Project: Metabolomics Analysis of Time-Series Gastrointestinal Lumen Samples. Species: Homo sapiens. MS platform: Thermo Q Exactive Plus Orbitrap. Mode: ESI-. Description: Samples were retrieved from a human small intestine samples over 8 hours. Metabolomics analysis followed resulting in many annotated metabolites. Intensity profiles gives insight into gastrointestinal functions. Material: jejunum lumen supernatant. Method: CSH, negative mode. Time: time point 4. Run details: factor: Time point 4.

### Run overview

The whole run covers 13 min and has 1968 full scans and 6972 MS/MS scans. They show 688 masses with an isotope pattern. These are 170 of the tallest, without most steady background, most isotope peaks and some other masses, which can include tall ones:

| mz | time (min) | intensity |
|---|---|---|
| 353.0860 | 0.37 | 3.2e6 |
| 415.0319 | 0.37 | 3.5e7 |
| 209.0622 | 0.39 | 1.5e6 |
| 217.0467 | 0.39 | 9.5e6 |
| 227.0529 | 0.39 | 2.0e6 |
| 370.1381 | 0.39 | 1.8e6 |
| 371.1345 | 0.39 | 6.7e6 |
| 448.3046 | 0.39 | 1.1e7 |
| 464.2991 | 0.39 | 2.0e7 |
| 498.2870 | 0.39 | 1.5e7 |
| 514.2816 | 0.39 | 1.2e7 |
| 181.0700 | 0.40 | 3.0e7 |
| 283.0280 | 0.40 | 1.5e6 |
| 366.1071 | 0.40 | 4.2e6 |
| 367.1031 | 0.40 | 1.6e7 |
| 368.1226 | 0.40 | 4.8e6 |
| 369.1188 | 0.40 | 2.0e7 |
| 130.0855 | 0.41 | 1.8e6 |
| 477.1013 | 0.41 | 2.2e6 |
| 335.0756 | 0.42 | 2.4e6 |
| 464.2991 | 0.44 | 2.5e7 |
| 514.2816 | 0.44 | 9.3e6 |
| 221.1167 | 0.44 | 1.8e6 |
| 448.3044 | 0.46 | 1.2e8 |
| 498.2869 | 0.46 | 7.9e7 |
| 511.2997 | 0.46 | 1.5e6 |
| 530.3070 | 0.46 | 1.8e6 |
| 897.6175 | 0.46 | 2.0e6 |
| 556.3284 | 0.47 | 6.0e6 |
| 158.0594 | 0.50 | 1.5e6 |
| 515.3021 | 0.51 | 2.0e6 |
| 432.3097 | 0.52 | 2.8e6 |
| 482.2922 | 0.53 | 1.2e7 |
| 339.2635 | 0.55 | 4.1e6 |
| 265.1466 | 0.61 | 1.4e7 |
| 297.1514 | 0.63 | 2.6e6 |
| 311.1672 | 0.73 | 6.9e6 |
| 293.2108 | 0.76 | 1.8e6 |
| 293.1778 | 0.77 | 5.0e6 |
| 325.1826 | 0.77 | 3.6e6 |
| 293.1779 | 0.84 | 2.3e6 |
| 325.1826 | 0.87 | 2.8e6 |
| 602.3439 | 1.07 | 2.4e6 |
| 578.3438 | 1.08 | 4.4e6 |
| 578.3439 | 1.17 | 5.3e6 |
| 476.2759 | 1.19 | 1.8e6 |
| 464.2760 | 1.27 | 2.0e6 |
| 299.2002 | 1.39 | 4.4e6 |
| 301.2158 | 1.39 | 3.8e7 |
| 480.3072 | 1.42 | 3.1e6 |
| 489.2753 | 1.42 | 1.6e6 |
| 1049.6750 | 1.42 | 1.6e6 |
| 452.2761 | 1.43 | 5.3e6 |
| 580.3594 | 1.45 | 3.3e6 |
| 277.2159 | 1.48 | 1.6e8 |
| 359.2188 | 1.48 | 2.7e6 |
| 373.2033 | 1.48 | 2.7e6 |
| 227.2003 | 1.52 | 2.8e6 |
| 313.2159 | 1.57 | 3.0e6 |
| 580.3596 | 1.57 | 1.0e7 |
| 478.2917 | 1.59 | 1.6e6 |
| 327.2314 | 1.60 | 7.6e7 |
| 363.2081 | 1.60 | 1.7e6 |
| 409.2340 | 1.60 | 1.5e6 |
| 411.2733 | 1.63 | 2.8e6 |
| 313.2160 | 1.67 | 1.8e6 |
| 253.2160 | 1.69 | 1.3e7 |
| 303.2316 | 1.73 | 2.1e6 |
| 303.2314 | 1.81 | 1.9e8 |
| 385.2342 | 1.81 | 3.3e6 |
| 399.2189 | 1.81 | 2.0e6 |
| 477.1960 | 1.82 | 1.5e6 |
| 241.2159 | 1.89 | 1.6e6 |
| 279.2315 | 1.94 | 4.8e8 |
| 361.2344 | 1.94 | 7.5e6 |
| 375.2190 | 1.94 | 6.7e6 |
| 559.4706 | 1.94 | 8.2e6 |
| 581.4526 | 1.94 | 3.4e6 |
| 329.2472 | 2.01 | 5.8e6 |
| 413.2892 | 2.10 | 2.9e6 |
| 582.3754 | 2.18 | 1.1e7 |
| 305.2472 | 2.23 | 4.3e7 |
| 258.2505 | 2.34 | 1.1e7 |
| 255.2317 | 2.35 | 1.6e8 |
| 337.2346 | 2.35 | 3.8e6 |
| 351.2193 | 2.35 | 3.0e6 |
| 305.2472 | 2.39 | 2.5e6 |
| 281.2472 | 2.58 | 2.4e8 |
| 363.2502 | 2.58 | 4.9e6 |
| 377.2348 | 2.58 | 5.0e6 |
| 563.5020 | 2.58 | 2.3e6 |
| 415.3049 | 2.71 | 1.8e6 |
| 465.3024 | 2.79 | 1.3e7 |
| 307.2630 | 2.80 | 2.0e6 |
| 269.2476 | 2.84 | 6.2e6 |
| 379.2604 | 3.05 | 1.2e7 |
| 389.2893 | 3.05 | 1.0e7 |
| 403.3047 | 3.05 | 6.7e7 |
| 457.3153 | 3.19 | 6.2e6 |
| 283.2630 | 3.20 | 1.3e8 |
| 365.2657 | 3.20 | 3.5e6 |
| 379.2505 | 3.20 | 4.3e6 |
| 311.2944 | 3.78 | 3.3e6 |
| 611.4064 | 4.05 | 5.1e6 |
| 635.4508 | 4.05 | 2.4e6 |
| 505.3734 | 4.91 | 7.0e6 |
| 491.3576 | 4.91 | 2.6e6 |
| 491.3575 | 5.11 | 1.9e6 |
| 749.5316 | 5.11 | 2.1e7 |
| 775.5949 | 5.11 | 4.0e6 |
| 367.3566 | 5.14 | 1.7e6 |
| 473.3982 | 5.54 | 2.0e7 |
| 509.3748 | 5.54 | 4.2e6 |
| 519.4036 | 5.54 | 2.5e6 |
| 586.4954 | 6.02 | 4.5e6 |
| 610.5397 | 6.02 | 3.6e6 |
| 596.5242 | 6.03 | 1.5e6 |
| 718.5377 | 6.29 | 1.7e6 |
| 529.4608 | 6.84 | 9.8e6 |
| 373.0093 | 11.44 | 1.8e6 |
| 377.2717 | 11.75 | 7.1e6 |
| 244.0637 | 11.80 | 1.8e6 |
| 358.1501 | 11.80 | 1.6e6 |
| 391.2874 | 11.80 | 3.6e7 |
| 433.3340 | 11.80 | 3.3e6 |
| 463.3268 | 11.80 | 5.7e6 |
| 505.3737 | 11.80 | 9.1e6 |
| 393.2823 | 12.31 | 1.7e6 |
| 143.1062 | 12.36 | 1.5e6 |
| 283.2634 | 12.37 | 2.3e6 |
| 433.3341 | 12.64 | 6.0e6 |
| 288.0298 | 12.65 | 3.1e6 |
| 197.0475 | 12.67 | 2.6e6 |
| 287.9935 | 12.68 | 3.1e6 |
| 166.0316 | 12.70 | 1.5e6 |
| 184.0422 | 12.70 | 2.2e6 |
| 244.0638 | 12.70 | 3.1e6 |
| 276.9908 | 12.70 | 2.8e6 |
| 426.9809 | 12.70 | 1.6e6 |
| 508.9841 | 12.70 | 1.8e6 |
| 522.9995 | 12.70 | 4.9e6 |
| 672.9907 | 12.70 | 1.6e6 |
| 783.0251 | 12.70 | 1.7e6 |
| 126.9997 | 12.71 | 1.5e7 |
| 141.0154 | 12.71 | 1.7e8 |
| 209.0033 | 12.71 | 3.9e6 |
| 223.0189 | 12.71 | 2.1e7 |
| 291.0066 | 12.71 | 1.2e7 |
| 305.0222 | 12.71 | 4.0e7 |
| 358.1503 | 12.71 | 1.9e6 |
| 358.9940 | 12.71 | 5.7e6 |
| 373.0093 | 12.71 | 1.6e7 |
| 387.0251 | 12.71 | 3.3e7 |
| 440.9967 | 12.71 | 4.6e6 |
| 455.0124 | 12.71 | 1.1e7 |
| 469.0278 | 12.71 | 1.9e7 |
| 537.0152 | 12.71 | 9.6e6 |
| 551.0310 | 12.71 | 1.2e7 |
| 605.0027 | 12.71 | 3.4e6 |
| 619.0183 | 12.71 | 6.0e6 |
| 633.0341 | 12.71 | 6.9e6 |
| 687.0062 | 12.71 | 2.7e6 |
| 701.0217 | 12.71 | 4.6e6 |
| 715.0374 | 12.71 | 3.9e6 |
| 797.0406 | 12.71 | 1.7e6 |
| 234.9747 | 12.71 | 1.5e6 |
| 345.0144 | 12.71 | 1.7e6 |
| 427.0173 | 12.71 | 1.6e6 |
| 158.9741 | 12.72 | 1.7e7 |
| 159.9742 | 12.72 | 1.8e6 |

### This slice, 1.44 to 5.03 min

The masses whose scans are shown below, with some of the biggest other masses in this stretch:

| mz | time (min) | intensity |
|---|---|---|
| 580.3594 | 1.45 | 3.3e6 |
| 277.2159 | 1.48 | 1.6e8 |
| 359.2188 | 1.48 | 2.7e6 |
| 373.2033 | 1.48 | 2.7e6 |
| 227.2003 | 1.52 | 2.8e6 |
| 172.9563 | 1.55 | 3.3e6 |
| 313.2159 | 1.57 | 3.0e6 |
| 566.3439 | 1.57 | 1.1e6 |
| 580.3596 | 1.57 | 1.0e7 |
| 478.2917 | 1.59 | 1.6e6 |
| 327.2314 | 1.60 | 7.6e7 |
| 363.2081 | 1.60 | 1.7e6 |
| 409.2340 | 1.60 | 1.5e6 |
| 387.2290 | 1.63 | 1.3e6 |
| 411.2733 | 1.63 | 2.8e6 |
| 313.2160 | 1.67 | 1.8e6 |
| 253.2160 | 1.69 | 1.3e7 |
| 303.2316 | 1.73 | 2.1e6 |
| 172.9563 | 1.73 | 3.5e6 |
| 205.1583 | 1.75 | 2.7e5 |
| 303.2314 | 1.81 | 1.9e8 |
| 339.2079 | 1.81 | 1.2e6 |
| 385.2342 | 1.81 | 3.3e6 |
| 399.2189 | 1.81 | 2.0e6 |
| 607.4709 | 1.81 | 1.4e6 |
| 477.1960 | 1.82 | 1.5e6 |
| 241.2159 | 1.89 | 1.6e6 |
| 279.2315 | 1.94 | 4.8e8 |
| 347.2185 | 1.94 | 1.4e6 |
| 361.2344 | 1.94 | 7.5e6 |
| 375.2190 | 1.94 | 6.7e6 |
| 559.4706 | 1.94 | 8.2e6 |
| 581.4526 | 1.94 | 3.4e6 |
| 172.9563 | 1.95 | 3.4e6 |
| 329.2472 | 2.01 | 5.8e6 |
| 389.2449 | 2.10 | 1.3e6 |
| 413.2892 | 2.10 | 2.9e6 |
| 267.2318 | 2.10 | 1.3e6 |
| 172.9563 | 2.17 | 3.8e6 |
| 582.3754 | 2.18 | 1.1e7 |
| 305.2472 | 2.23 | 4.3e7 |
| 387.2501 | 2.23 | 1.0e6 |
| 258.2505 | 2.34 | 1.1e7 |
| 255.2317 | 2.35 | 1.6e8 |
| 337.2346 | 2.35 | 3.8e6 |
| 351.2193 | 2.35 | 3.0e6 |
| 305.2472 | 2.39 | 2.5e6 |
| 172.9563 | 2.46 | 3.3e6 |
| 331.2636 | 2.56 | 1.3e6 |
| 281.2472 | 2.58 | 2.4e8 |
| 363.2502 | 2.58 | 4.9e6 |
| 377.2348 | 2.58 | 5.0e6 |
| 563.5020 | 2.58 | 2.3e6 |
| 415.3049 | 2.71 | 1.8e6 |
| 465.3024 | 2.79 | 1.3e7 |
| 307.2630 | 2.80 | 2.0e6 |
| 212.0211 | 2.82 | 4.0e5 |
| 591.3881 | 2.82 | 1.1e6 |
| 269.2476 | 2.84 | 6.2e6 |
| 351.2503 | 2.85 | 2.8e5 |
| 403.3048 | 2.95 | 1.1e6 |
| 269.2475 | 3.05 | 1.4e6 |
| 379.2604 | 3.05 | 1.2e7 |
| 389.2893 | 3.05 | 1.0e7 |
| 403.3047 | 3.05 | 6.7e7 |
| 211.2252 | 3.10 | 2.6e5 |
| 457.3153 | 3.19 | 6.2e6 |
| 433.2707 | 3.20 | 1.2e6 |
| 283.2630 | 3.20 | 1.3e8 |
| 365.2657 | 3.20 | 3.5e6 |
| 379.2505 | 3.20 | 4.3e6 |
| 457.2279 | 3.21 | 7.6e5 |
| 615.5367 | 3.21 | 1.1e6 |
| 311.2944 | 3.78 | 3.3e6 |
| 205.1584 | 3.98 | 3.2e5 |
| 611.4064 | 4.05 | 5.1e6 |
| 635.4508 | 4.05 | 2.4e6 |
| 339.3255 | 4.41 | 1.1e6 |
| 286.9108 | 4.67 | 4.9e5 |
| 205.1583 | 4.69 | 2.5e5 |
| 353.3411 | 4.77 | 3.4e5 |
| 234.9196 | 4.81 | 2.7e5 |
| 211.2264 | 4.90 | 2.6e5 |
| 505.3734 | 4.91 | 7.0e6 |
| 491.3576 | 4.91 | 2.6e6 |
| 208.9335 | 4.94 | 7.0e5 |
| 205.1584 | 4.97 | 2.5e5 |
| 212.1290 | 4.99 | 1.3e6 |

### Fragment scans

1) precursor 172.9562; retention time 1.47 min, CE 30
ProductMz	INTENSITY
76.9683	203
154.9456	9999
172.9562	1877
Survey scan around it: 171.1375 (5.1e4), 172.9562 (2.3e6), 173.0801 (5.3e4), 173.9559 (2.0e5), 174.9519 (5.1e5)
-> Ion formula C7H3Cl2O-; adduct and structure open. May be an in-source fragment. Estimated probability 0.96.

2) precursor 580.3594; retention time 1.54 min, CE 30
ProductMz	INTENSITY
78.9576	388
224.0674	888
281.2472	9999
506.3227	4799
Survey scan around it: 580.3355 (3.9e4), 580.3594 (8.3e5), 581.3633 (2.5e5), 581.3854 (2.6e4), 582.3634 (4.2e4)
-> Ion formula C28H55NO9P-; adduct and structure open. Estimated probability 1.00.
Peak formulas, by exact mass: m/z 224.0674 C7H15NO5P-; m/z 281.2472 C18H33O2-; m/z 506.3227 C25H49NO7P-

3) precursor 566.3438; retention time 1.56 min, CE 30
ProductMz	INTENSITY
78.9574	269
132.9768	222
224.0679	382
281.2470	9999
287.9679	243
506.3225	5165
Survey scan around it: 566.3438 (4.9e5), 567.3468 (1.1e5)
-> Lipid: LPC 18:1 (C26H52NO7P, [M+HCOO]-).
Peak formulas, by exact mass: m/z 281.2470 C18H33O2-; m/z 506.3225 C25H49NO7P-

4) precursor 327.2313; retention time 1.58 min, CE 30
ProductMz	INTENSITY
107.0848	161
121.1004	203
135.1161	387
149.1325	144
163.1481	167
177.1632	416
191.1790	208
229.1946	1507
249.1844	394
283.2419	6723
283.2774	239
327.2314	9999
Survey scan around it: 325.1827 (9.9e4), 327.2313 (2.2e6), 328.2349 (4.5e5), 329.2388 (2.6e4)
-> C22H32O2, [M-H]-: FA 22:6 or an isomer (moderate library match).
Peak formulas, by exact mass: m/z 135.1161 C10H15-; m/z 149.1325 C11H17-; m/z 163.1481 C12H19-; m/z 177.1632 C13H21-; m/z 191.1790 C14H23-; m/z 229.1946 C17H25-; m/z 249.1844 C16H25O2-; m/z 283.2419 C21H31-; m/z 327.2314 C22H31O2- (precursor)

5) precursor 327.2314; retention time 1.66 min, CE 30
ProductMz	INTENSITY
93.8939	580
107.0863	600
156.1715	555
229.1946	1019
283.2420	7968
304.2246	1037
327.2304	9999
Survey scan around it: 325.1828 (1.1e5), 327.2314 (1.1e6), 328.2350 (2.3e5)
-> [M-H]- of FA 22:6, C22H32O2. Estimated probability 0.94.
Peak formulas, by exact mass: m/z 107.0863 C8H11-; m/z 229.1946 C17H25-; m/z 283.2420 C21H31-; m/z 327.2304 C22H31O2- (precursor)

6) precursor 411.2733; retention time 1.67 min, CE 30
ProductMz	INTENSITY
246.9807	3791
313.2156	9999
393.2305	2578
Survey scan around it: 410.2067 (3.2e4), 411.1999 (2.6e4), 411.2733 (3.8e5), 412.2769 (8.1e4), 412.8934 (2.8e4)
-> Ion formula C23H39O6-; adduct and structure open. Estimated probability 0.97.
Peak formulas, by exact mass: m/z 313.2156 C21H29O2-

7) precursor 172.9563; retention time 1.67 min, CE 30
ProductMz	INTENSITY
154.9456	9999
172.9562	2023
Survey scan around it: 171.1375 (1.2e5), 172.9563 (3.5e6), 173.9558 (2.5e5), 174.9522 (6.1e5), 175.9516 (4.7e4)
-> Ion formula C7H3Cl2O-; adduct and structure open. May be an in-source fragment. Estimated probability 0.97.

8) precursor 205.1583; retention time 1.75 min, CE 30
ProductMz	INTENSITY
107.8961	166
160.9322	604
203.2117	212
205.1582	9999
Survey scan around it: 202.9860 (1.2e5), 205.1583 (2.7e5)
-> Best ion formula, uncertain: C14H21O-.

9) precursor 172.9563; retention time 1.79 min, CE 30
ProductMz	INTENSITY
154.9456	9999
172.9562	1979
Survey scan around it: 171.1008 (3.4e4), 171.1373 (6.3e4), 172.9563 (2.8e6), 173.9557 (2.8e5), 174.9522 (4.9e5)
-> Ion formula C7H3Cl2O-; adduct and structure open. May be an in-source fragment. Estimated probability 0.92.

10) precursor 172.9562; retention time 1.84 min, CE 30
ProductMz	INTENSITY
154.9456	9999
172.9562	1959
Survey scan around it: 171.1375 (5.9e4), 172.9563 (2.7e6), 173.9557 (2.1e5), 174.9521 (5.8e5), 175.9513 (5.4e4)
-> Ion formula C7H3Cl2O-; adduct and structure open. May be an in-source fragment. Estimated probability 0.92.

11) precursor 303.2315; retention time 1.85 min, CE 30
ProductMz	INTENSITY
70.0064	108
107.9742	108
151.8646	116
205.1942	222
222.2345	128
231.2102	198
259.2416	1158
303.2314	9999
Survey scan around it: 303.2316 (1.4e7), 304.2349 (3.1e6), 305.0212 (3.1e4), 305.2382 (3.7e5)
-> Ion formula C20H31O2-; adduct and structure open. Estimated probability 1.00. Likely class: Fatty Acyls. May be an in-source fragment.
Peak formulas, by exact mass: m/z 205.1942 C15H25-; m/z 231.2102 C17H27-; m/z 259.2416 C19H31-; m/z 303.2314 C20H31O2- (precursor)

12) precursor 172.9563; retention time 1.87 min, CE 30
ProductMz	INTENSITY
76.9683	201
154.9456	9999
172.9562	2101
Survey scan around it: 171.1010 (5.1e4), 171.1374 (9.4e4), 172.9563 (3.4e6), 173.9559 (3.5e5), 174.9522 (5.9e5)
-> Ion formula C7H3Cl2O-; adduct and structure open. May be an in-source fragment. Estimated probability 0.92.

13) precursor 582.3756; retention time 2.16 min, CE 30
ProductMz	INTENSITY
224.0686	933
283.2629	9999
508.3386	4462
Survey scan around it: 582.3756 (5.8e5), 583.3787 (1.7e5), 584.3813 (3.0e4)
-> [M+CH3COO]- of LPC 18:0, C26H54NO7P; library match, given at the level the spectrum supports.
Peak formulas, by exact mass: m/z 224.0686 C7H15NO5P-; m/z 283.2629 C18H35O2-; m/z 508.3386 C25H51NO7P-

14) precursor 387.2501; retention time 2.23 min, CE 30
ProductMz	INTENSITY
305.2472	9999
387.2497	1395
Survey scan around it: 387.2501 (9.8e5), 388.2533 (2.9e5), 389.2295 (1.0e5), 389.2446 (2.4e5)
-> Best ion formula, uncertain: C24H35O4-. This scan alone may not settle the call. Estimated probability 0.68.
Peak formulas, by exact mass: m/z 305.2472 C20H33O2-; m/z 387.2497 C24H35O4- (precursor)

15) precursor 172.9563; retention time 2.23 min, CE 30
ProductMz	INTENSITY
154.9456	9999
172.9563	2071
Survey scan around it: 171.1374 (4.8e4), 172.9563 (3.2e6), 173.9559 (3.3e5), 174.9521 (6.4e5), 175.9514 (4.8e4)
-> Ion formula C7H3Cl2O-; adduct and structure open. May be an in-source fragment. Estimated probability 0.96.

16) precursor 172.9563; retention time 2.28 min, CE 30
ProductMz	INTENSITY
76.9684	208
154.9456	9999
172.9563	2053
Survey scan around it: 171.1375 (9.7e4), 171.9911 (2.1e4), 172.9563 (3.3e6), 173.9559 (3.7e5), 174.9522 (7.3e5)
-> Ion formula C7H3Cl2O-; adduct and structure open. May be an in-source fragment. Estimated probability 0.96.

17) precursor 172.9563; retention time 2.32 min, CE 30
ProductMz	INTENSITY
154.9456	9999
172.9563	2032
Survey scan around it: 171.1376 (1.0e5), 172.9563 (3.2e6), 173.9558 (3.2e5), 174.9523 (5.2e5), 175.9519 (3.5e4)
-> Ion formula C7H3Cl2O-; adduct and structure open. May be an in-source fragment. Estimated probability 0.96.

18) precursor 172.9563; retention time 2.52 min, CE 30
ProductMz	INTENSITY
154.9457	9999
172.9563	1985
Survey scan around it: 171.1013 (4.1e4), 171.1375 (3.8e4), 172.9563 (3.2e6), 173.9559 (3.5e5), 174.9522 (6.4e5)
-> Ion formula C7H3Cl2O-; adduct and structure open. May be an in-source fragment. Estimated probability 0.91.

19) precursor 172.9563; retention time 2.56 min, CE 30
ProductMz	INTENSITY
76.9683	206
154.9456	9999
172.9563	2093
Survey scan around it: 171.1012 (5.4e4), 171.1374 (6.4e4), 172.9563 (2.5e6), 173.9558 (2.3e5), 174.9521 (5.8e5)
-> Ion formula C7H3Cl2O-; adduct and structure open. May be an in-source fragment. Estimated probability 0.95.

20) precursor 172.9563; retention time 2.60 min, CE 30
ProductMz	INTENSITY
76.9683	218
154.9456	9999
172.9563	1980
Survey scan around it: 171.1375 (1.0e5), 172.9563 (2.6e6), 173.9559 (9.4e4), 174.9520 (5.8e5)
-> Ion formula C7H3Cl2O-; adduct and structure open. May be an in-source fragment. Estimated probability 0.95.

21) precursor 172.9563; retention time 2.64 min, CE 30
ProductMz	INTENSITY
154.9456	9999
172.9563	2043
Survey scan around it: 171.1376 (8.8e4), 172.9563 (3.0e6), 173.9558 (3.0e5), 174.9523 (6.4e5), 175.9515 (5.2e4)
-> Ion formula C7H3Cl2O-; adduct and structure open. May be an in-source fragment. Estimated probability 0.95.

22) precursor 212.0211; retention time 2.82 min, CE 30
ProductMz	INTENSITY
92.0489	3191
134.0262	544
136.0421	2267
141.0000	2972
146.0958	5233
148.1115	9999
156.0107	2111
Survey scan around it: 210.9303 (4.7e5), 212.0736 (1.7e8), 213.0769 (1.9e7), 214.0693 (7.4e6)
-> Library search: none. No confident formula. The spectrum may be mixed.

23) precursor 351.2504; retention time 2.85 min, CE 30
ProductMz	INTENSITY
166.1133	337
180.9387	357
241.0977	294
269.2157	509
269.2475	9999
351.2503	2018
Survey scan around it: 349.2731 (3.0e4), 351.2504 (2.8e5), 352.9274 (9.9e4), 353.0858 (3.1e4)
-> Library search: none. Ranked ion formulas (unconfirmed): C21H35O4-, score 0.38.

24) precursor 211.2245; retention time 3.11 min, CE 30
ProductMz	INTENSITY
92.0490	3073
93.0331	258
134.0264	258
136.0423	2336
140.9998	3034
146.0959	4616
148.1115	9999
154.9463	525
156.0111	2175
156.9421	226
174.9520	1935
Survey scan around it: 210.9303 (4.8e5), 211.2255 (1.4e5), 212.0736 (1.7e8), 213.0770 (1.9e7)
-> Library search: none. No confident formula. The spectrum may be mixed.

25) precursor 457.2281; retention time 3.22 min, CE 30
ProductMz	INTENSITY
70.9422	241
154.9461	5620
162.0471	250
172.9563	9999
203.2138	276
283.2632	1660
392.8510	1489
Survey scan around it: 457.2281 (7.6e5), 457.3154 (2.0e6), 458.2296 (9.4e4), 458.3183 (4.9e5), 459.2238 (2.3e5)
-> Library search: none. Ranked ion formulas (unconfirmed): C20H41O7S2-, score 0.46. The spectrum may be mixed.

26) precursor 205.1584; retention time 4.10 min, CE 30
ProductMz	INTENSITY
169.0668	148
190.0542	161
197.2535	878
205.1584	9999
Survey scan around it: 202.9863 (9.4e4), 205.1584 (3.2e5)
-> Best ion formula, uncertain: C14H21O-.

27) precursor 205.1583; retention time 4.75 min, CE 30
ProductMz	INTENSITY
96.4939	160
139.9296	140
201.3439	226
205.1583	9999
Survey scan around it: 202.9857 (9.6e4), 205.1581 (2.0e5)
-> Best ion formula, uncertain: C14H21O-. This scan alone may not settle the call.

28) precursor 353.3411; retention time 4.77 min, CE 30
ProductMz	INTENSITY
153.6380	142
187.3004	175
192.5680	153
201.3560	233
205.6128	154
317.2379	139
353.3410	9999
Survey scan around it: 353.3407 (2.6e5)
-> Best ion formula, uncertain: C23H45O2-. This scan alone may not settle the call.

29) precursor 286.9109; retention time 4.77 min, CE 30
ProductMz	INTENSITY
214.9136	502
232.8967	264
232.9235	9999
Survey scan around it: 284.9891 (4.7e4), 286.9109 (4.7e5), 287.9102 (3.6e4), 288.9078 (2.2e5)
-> Reads as inorganic or metal-containing ion. This scan alone may not settle the call. Estimated probability 0.78.

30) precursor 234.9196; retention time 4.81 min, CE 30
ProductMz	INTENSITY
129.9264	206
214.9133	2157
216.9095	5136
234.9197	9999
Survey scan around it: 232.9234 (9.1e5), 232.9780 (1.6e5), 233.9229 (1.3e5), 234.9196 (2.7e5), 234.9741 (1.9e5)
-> Reads as inorganic or metal-containing ion. This scan alone may not settle the call. Estimated probability 0.78.

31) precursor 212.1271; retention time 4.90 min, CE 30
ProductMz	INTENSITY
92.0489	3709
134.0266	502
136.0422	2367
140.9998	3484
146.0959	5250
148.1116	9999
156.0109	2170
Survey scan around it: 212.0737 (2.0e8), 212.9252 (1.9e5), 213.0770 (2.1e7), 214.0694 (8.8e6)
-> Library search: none. No confident formula. Mass differences fit CH2O2 + H2O to 148.1116.

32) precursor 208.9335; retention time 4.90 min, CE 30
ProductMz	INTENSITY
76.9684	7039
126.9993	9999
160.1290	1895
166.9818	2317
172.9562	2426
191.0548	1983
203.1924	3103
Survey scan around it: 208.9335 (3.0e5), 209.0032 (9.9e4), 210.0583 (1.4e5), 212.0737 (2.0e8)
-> Best ion formula, uncertain: C7H4Cl3O-. This scan alone may not settle the call. Some main peaks are unassigned, so the spectrum may be mixed.

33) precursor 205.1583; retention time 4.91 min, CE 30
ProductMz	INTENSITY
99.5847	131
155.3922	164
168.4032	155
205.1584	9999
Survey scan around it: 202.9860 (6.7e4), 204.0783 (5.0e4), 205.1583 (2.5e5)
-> Best ion formula, uncertain: C14H21O-. This scan alone may not settle the call.

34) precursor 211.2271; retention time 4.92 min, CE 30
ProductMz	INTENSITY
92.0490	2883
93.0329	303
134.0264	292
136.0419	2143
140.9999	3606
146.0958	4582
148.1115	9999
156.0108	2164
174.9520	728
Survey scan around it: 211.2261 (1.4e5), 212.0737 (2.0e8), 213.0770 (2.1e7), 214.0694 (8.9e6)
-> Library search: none. No confident formula. The spectrum may be mixed.

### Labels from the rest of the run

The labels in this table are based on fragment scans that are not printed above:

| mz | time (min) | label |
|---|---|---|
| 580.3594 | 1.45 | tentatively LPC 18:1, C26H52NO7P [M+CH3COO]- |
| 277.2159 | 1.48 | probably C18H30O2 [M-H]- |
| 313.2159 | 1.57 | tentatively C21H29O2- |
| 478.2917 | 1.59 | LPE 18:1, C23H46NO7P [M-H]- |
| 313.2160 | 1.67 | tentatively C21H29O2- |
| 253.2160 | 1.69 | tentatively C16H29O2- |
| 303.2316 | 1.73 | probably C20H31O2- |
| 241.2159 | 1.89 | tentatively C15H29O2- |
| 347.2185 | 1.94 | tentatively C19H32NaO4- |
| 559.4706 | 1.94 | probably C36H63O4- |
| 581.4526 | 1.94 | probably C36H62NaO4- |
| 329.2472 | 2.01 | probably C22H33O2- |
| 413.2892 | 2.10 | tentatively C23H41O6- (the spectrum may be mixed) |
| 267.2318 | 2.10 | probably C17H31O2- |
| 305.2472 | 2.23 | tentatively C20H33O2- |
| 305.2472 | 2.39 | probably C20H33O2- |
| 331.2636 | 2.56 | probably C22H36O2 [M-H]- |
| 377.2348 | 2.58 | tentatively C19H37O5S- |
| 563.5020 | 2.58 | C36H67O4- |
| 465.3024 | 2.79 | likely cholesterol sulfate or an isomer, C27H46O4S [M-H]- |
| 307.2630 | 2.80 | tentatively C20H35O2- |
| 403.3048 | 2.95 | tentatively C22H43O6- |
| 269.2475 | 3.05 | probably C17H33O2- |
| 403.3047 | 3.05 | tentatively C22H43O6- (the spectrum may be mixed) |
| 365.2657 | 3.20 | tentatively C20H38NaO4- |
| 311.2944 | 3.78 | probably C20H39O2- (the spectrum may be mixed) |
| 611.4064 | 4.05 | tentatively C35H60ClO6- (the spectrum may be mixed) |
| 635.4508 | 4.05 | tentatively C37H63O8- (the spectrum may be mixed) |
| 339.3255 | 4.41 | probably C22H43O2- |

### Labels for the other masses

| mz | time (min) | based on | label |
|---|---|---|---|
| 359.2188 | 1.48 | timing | probably [M-H+CH3COONa]- of the molecule that gives 277.2159 (C18H30O2) |
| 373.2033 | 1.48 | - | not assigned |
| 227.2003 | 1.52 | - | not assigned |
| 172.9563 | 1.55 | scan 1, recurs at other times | probably C7H3Cl2O- (perhaps background, or a peak's tail) |
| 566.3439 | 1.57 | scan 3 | LPC 18:1, C26H52NO7P [M+HCOO]- |
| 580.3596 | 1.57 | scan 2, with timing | probably [M+CH3COO]- of the molecule that gives 566.3439 (LPC 18:1) |
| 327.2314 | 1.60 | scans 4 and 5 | FA 22:6, C22H32O2 [M-H]- |
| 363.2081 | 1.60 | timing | probably [M+Cl]- of the molecule that gives 327.2314 (FA 22:6) |
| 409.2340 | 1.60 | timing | probably [M-H+CH3COONa]- of the molecule that gives 327.2314 (FA 22:6) |
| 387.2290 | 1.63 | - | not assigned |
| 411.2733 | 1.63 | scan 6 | C23H39O6- |
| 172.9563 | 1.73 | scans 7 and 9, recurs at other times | probably C7H3Cl2O- (perhaps background, or a peak's tail) |
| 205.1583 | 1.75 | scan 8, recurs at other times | tentatively C14H21O- (perhaps background, or a peak's tail) |
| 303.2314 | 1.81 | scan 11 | C20H31O2-, which with 339.2079, 385.2342 and 607.4709 fits [M-H]- of C20H32O2 |
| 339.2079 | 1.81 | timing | probably [M+Cl]- of the molecule that gives 303.2314 (C20H32O2) |
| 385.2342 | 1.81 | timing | probably [M-H+CH3COONa]- of the molecule that gives 303.2314 (C20H32O2) |
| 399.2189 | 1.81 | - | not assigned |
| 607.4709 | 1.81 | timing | probably [2M-H]- of the molecule that gives 303.2314 (C20H32O2) |
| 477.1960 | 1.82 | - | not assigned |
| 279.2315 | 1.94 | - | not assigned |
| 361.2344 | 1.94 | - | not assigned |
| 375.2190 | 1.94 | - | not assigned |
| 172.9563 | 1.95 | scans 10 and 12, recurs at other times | probably C7H3Cl2O- (perhaps background, or a peak's tail) |
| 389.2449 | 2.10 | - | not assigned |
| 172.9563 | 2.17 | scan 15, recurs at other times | probably C7H3Cl2O- (perhaps background, or a peak's tail) |
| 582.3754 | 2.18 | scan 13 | putatively LPC 18:0, C26H54NO7P [M+CH3COO]- |
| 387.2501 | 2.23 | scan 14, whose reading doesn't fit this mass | not assigned |
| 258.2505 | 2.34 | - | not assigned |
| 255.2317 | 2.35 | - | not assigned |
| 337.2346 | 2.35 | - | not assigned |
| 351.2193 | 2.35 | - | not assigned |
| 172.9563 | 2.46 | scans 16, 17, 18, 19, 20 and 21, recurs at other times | probably C7H3Cl2O- (perhaps background, or a peak's tail) |
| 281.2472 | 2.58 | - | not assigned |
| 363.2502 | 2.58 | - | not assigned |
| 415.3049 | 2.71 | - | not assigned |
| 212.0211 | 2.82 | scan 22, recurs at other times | not assigned (perhaps background, or a peak's tail) |
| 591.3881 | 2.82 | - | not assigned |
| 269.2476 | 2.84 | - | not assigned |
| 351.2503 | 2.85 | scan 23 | not assigned |
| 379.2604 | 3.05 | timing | probably [M+Cl]- of the molecule that gives 403.3047 (tentatively C20H40O4) |
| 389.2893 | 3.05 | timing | probably [M+HCOO]- of the molecule that gives 403.3047 (tentatively C20H40O4) |
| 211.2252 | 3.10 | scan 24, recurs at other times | not assigned (perhaps background, or a peak's tail) |
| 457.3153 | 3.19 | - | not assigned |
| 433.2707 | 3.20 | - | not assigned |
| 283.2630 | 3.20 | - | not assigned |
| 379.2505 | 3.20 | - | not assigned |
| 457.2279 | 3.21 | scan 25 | not assigned |
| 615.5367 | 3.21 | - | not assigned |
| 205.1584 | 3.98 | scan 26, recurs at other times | tentatively C14H21O- (perhaps background, or a peak's tail) |
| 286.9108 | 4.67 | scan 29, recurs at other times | probably an inorganic or metal-containing ion (perhaps background, or a peak's tail) |
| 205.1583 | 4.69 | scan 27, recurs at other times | tentatively C14H21O- (perhaps background, or a peak's tail) |
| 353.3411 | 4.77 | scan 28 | tentatively C23H45O2- |
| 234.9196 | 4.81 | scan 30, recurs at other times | probably an inorganic or metal-containing ion (perhaps background, or a peak's tail) |
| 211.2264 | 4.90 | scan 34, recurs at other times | not assigned (perhaps background, or a peak's tail) |
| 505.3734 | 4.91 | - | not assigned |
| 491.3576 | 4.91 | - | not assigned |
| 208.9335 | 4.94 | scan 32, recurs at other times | tentatively C7H4Cl3O- (the spectrum may be mixed) (perhaps background, or a peak's tail) |
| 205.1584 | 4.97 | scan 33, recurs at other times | tentatively C14H21O- (perhaps background, or a peak's tail) |
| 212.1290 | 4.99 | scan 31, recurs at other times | not assigned (perhaps background, or a peak's tail) |

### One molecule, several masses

- At 1.48 min, 2 masses probably come from one molecule, C18H30O2: 277.2159 [M-H]- and 359.2188 [M-H+CH3COONa]-.
- At 1.57 min, 2 masses probably come from one molecule, LPC 18:1 (C26H52NO7P): 566.3439 [M+HCOO]- and 580.3596 [M+CH3COO]-.
- At 1.60 min, 3 masses probably come from one molecule, FA 22:6 (C22H32O2): 327.2314 [M-H]-, 363.2081 [M+Cl]- and 409.2340 [M-H+CH3COONa]-.
- At 1.81 min, 4 masses probably come from one molecule, C20H32O2: 303.2314 [M-H]-, 339.2079 [M+Cl]-, 385.2342 [M-H+CH3COONa]- and 607.4709 [2M-H]-.
- At 3.05 min, 3 masses probably come from one molecule, C20H40O4: 403.3047 [M+CH3COO]-, 389.2893 [M+HCOO]- and 379.2604 [M+Cl]-.